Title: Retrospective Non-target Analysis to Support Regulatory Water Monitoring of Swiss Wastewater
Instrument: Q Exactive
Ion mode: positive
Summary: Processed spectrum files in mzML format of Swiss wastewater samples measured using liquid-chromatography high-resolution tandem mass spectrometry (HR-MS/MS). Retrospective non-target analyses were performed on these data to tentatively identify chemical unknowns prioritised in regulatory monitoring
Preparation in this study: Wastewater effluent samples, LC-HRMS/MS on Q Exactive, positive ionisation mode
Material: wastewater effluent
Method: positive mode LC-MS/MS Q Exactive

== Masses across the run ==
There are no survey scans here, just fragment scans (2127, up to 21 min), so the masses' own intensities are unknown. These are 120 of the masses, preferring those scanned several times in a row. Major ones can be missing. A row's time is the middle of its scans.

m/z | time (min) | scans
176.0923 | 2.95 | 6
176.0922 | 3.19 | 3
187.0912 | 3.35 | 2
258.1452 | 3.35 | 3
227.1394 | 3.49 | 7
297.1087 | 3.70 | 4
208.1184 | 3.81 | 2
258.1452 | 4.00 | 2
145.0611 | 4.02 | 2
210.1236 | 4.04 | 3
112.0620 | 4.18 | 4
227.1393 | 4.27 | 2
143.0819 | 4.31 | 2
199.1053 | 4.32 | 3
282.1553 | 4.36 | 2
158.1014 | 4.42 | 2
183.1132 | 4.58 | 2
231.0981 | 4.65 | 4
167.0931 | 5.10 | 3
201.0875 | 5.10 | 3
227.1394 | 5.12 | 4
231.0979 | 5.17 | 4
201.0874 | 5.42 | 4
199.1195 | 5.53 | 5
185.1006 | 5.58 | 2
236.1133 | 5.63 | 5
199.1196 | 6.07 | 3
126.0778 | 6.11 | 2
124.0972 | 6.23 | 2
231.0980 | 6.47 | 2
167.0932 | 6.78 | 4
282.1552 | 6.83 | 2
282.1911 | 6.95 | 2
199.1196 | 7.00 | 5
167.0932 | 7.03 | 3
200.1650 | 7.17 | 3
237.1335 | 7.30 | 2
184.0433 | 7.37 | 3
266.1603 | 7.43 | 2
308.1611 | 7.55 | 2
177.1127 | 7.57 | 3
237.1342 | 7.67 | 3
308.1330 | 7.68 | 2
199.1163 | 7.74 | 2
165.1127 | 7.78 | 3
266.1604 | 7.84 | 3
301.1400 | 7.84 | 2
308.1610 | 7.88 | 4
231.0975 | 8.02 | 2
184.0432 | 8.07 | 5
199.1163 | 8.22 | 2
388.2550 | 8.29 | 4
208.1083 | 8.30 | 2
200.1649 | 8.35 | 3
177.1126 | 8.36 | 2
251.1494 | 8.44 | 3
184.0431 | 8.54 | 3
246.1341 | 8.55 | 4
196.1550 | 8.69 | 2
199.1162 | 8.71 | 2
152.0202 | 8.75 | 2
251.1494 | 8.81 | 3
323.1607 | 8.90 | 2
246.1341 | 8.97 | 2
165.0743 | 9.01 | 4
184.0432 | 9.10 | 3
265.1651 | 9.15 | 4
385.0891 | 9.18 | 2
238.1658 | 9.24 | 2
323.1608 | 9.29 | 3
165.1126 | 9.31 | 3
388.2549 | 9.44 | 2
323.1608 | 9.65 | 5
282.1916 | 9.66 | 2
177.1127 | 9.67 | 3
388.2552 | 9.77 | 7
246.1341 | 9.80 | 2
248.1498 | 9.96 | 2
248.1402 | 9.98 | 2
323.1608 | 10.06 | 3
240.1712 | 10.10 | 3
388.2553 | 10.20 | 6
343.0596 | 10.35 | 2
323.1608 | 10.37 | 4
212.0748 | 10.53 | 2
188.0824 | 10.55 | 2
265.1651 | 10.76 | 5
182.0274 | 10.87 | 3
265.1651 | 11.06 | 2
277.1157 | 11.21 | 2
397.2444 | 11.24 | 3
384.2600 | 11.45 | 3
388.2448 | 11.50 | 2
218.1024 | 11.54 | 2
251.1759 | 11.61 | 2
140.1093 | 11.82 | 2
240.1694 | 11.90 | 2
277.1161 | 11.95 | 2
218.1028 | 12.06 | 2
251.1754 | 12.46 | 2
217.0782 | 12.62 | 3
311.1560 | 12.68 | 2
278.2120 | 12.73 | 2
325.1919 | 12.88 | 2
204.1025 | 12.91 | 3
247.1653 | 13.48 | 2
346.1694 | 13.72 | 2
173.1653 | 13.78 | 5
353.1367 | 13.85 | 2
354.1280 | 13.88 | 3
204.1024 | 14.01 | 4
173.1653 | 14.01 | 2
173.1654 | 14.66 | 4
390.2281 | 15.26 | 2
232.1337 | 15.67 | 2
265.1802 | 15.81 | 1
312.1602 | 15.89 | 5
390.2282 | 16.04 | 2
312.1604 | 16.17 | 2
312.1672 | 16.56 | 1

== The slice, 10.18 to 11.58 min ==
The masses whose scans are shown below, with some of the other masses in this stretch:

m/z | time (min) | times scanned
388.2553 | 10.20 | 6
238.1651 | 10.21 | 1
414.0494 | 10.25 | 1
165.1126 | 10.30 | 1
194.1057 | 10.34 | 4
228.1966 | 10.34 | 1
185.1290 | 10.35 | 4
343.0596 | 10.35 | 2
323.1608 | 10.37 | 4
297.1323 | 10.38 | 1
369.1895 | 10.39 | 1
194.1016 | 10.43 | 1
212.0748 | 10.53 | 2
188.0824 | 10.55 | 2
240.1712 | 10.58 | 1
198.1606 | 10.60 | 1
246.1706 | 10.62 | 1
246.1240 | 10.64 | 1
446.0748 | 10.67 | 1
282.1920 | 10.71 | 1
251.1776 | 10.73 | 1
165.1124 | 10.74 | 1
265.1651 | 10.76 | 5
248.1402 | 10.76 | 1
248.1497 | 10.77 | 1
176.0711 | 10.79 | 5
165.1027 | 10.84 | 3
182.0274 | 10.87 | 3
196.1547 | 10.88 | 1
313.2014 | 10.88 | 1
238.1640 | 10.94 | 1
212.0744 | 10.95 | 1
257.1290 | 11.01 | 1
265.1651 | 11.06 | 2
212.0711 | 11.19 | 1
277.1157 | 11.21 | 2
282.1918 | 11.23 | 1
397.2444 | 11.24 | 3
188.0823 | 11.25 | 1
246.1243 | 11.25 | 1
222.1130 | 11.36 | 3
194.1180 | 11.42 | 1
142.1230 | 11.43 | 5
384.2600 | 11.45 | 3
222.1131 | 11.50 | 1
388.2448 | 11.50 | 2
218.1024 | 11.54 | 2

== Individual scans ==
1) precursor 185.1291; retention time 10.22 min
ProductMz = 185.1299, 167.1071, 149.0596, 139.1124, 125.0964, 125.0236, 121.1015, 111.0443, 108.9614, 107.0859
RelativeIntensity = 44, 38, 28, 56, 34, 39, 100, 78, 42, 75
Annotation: Ion formula probably C9H17N2O2+. The call may need more than this one scan.

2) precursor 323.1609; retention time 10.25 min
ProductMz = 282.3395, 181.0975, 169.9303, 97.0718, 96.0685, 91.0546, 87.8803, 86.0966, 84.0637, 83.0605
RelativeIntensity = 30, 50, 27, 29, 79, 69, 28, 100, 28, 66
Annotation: Likely formula C16H22N2O5 ([M+H]+, ion C16H23N2O5+). A better scan would help confirm this.
Peak assignments:
83.0605: C4H7N2+
86.0966: C5H12N+
91.0546: C7H7+
181.0975: C9H13N2O2+

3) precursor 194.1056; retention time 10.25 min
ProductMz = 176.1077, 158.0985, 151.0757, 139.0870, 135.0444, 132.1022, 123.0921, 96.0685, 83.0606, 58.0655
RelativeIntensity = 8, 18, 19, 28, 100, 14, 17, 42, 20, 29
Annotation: By mass alone: 139.0870 C7H11N2O+, 123.0921 C7H11N2+, 83.0606 C4H7N2+, 58.0655 C3H8N+.

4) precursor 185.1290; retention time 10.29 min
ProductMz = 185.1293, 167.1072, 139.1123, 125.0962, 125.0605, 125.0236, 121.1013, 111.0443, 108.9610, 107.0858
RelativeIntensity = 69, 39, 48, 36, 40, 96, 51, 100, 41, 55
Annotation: Ion formula probably C9H17N2O2+. The call may need more than this one scan.

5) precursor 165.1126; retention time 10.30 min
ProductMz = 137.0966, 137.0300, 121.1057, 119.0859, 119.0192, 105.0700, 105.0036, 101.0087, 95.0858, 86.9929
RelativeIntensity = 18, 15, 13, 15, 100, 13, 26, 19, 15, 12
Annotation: Ion formula probably C7H17O4+. The call may need more than this one scan. Some main peaks are unassigned, so the spectrum may be mixed.

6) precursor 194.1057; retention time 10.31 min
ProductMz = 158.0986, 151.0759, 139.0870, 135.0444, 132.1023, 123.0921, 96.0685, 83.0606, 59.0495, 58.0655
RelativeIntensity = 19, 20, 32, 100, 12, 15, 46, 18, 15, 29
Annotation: By mass alone: 151.0759 C9H11O2+, 139.0870 C7H11N2O+, 123.0921 C7H11N2+, 83.0606 C4H7N2+, 59.0495 C3H7O+, 58.0655 C3H8N+.

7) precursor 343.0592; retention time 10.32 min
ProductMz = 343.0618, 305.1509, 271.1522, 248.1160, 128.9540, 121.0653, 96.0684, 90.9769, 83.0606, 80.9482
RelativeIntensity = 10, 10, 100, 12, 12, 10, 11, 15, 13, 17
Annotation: By mass alone: 121.0653 C8H9O+, 83.0606 C4H7N2+.

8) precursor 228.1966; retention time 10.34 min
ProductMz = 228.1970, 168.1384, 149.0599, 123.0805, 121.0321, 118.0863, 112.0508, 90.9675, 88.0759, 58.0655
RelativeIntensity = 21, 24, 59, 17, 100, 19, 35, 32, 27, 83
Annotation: Likely formula C13H25NO2 ([M+H]+, ion C13H26NO2+).

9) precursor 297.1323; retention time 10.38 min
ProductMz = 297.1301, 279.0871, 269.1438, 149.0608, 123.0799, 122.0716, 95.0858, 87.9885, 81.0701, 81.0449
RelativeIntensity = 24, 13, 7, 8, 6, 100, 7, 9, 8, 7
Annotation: By mass alone: 122.0716 C6H8N3+, 95.0858 C7H11+, 81.0701 C6H9+, 81.0449 C4H5N2+.

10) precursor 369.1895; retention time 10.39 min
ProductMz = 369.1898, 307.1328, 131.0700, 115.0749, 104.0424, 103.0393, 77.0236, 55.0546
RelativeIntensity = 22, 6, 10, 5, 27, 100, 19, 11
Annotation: Ranked ion formulas (unconfirmed): C17H30NaO7+, score 0.23. By mass alone: 103.0393 C4H7O3+, 77.0236 C2H5O3+, 55.0546 C4H7+.

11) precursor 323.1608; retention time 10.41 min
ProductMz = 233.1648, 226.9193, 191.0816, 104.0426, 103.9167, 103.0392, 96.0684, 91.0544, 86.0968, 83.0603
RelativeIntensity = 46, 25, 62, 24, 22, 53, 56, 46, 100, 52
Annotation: Likely formula C16H22N2O5 ([M+H]+, ion C16H23N2O5+).
Peak assignments:
83.0603: C4H7N2+
86.0968: C5H12N+
91.0544: C7H7+
103.0392: C4H7O3+
191.0816: C10H11N2O2+
233.1648: C14H21N2O+

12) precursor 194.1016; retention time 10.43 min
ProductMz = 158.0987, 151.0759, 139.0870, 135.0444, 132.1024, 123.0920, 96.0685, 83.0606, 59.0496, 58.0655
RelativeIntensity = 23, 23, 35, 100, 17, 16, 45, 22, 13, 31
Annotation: By mass alone: 132.1024 C6H14NO2+, 83.0606 C4H7N2+, 59.0496 C3H7O+, 58.0655 C3H8N+.

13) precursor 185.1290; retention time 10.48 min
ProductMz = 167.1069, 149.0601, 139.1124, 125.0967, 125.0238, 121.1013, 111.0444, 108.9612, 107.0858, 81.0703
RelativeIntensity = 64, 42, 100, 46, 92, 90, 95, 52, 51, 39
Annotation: Ion formula probably C9H17N2O2+. The call may need more than this one scan.
Peak assignments:
81.0703: C6H9+
107.0858: C8H11+
111.0444: C6H7O2+
125.0967: C8H13O+

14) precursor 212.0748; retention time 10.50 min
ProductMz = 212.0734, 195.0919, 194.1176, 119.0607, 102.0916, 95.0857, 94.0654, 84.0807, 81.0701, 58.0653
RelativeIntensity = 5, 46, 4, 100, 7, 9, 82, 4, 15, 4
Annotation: By mass alone: 95.0857 C7H11+, 94.0654 C6H8N+, 81.0701 C6H9+.

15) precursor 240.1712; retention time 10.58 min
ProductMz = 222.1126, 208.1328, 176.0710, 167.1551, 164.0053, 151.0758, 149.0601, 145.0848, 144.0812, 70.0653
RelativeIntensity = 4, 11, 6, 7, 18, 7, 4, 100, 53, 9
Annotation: Ion formula probably C12H22N3O2+. The call may need more than this one scan.
Peak assignments:
70.0653: C4H8N+
144.0812: C10H10N+
151.0758: C9H11O2+
167.1551: C10H19N2+

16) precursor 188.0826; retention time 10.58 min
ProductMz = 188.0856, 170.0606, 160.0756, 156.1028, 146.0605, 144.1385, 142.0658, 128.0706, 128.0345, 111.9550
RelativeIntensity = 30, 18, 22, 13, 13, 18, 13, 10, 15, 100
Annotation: By mass alone: 142.0658 C10H8N+.

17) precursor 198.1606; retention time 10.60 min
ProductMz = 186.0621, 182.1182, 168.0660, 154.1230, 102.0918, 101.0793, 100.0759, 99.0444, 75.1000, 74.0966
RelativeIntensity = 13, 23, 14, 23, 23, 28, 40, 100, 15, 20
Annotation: By mass alone: 154.1230 C9H16NO+, 102.0918 C5H12NO+, 100.0759 C5H10NO+, 74.0966 C4H12N+.

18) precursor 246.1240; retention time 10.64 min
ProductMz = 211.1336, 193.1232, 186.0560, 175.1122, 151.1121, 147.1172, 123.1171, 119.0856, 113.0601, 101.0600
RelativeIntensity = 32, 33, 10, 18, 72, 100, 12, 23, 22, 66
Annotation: Ranked ion formulas (unconfirmed): C13H16N3O2+, score 0.09. By mass alone: 151.1121 C10H15O+, 147.1172 C11H15+, 123.1171 C9H15+, 119.0856 C9H11+, 113.0601 C6H9O2+, 101.0600 C5H9O2+.

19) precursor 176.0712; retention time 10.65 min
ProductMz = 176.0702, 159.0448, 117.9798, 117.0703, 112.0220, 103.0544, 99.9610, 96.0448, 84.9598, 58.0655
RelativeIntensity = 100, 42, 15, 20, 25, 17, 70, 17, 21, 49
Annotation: Ion formula probably C10H10NO2+.

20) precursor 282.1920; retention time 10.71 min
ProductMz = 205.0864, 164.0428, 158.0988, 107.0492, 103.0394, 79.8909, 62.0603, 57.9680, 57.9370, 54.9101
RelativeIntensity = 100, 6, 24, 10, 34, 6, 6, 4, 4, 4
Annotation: Ion formula probably C12H28NO6+. This ion alone may not settle the call. Some main peaks are unassigned, so the spectrum may be mixed.

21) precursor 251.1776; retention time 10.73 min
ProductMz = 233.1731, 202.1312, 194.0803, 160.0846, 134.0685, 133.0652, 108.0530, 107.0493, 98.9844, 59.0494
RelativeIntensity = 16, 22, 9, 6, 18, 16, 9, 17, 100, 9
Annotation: By mass alone: 107.0493 C7H7O+, 59.0494 C3H7O+.

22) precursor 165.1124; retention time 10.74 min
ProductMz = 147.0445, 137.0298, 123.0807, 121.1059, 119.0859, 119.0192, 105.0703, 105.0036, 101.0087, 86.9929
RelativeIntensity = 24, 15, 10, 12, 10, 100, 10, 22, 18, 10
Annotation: Ion formula probably C7H17O4+. The call may need more than this one scan. Some main peaks are unassigned, so the spectrum may be mixed.

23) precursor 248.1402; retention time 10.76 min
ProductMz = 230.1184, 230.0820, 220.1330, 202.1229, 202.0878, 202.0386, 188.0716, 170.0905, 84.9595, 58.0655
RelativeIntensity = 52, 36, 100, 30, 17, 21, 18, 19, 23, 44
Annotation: Ion formula probably C13H18N3O2+. The call may need more than this one scan.

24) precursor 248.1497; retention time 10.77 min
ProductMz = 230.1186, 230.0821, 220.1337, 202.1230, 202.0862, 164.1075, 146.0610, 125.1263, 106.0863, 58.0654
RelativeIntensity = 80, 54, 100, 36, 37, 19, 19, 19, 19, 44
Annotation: By mass alone: 106.0863 C4H12NO2+, 58.0654 C3H8N+.

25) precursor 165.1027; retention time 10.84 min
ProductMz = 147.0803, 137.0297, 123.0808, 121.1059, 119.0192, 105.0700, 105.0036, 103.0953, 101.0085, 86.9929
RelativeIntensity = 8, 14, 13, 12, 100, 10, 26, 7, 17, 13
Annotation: Ion formula probably C9H13N2O+. The call may need more than this one scan. Some main peaks are unassigned, so the spectrum may be mixed.

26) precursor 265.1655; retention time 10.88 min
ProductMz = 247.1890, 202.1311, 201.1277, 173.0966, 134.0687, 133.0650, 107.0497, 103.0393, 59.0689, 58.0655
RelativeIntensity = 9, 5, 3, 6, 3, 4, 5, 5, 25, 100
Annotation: Ion formula probably C12H25O6+. A better scan would help confirm this. Some main peaks are unassigned, so the spectrum may be mixed.

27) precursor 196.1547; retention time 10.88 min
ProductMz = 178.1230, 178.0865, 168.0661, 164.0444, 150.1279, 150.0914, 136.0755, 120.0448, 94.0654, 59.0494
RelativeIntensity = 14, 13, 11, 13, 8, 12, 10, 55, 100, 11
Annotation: Unknown.

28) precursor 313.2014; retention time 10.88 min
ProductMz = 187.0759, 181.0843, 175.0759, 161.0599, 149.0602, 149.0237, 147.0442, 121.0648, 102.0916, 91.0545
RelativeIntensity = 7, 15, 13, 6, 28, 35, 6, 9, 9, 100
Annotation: By mass alone: 121.0648 C8H9O+, 102.0916 C5H12NO+, 91.0545 C7H7+.

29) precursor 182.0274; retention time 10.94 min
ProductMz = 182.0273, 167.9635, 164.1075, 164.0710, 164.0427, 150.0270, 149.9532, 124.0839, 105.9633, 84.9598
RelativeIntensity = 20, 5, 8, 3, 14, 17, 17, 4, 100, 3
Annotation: Likely calcium adduct ion: CaC2H12N3O2S+.

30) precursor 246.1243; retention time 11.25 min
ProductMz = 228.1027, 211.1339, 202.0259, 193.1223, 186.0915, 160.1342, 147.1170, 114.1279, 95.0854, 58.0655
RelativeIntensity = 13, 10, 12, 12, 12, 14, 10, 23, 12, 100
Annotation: Ranked ion formulas (unconfirmed): C13H16N3O2+, score 0.70. The first would be C13H15N3O2 as [M+H]+. If C13H16N3O2+: peaks explained: 186.0915 C12H12NO+, 147.1170 C11H15+, 95.0854 C7H11+, 58.0655 C3H8N+.

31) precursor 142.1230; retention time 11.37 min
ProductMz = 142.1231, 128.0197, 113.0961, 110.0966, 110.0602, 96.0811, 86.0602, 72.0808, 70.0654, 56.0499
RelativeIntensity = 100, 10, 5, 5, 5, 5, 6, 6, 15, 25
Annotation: The ion is C8H16NO+.
Peak assignments:
56.0499: C3H6N+
70.0654: C4H8N+
72.0808: C4H10N+
86.0602: C4H8NO+
96.0811: C6H10N+
110.0966: C7H12N+
113.0961: C7H13O+
142.1231: C8H16NO+ (precursor)

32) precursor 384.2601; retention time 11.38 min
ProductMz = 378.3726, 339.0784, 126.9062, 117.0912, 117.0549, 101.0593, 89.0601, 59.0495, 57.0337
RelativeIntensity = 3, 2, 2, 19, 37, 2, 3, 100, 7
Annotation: Likely formula C17H34O8 ([M+NH4]+, ion C17H38NO8+).
Peak assignments:
57.0337: C3H5O+
59.0495: C3H7O+
117.0549: C5H9O3+
117.0912: C6H13O2+

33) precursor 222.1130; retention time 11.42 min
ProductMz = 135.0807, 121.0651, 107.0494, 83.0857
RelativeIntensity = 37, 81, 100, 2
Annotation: The ion is C12H16NO3+.
Peak assignments:
107.0494: C7H7O+
121.0651: C8H9O+
135.0807: C9H11O+

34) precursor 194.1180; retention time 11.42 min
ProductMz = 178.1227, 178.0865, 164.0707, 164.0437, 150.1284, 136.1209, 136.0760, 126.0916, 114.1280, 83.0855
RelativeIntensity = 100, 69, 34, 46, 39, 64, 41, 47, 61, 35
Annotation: Likely formula C11H15NO2 ([M+H]+, ion C11H16NO2+).
Peak assignments:
83.0855: C6H11+
126.0916: C7H12NO+
136.0760: C8H10NO+
150.1284: C10H16N+
164.0707: C9H10NO2+
178.0865: C10H12NO2+

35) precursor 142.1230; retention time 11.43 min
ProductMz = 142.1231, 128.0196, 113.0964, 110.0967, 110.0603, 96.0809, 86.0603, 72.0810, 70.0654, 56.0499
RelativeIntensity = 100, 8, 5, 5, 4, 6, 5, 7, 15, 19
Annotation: The ion is C8H16NO+.
Peak assignments:
56.0499: C3H6N+
70.0654: C4H8N+
72.0810: C4H10N+
86.0603: C4H8NO+
96.0809: C6H10N+
110.0967: C7H12N+
113.0964: C7H13O+
142.1231: C8H16NO+ (precursor)

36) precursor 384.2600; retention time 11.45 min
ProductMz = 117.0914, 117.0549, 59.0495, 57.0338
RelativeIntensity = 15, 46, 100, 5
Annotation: Likely formula C17H34O8 ([M+NH4]+, ion C17H38NO8+).
Peak assignments:
57.0338: C3H5O+
59.0495: C3H7O+
117.0549: C5H9O3+
117.0914: C6H13O2+

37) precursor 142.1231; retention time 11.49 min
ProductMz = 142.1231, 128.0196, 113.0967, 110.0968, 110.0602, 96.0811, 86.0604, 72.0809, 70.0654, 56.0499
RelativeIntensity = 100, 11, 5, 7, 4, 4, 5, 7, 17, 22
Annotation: The ion is C8H16NO+.
Peak assignments:
56.0499: C3H6N+
70.0654: C4H8N+
72.0809: C4H10N+
86.0604: C4H8NO+
96.0811: C6H10N+
110.0968: C7H12N+
113.0967: C7H13O+
142.1231: C8H16NO+ (precursor)

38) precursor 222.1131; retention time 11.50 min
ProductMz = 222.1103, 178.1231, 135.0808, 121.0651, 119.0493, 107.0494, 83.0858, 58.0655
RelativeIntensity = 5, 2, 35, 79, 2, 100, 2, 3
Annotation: The ion is C12H16NO3+.
Peak assignments:
107.0494: C7H7O+
121.0651: C8H9O+
135.0808: C9H11O+

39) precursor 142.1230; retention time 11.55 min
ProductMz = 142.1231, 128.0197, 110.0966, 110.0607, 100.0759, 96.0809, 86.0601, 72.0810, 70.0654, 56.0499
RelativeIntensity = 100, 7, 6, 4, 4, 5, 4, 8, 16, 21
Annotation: The ion is C8H16NO+.
Peak assignments:
56.0499: C3H6N+
70.0654: C4H8N+
72.0810: C4H10N+
86.0601: C4H8NO+
96.0809: C6H10N+
100.0759: C5H10NO+
110.0966: C7H12N+
142.1231: C8H16NO+ (precursor)

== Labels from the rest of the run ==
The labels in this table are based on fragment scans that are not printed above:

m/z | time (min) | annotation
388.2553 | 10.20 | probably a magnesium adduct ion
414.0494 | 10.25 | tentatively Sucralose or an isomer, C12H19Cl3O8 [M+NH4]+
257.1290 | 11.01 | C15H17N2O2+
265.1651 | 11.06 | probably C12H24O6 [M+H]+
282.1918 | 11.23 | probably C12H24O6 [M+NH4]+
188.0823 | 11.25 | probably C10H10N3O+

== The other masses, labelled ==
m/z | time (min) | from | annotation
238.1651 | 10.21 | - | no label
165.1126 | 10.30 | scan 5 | tentatively C7H17O4+ (the spectrum may be mixed)
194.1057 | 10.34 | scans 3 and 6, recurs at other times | no label (perhaps background, or a peak's tail)
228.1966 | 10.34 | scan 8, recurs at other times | probably C13H25NO2 [M+H]+ (perhaps background, or a peak's tail)
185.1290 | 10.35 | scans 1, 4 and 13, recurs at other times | tentatively C9H17N2O2+ (perhaps background, or a peak's tail)
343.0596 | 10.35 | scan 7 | no label
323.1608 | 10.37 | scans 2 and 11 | probably C16H22N2O5 [M+H]+
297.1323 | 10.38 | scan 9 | no label
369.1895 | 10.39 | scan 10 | no label
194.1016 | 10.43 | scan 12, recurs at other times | no label (perhaps background, or a peak's tail)
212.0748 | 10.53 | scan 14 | no label
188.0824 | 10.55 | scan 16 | no label
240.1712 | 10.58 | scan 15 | tentatively C12H22N3O2+
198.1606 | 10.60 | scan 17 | no label
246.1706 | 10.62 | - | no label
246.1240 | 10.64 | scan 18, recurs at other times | no label (perhaps background, or a peak's tail)
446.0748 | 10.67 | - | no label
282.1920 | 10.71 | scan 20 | tentatively C12H28NO6+ (the spectrum may be mixed)
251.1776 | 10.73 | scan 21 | no label
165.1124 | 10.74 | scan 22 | tentatively C7H17O4+ (the spectrum may be mixed)
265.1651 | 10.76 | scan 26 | tentatively C12H25O6+ (the spectrum may be mixed)
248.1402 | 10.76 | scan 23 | tentatively C13H18N3O2+
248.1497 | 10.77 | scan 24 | no label
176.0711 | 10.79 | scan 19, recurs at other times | tentatively C10H10NO2+ (perhaps background, or a peak's tail)
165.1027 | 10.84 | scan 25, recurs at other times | tentatively C9H13N2O+ (the spectrum may be mixed) (perhaps background, or a peak's tail)
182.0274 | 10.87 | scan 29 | probably a calcium adduct ion
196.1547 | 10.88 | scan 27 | no label
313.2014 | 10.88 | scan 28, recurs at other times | no label (perhaps background, or a peak's tail)
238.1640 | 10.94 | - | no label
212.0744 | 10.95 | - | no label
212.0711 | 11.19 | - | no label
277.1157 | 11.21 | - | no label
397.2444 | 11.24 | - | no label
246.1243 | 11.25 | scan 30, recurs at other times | no label (perhaps background, or a peak's tail)
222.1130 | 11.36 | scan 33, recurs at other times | C12H16NO3+ (perhaps background, or a peak's tail)
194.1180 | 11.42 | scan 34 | probably C11H15NO2 [M+H]+
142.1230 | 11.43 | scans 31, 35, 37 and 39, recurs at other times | C8H16NO+ (perhaps background, or a peak's tail)
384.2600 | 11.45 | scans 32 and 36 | probably C17H34O8 [M+NH4]+
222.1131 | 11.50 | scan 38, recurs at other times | C12H16NO3+ (perhaps background, or a peak's tail)
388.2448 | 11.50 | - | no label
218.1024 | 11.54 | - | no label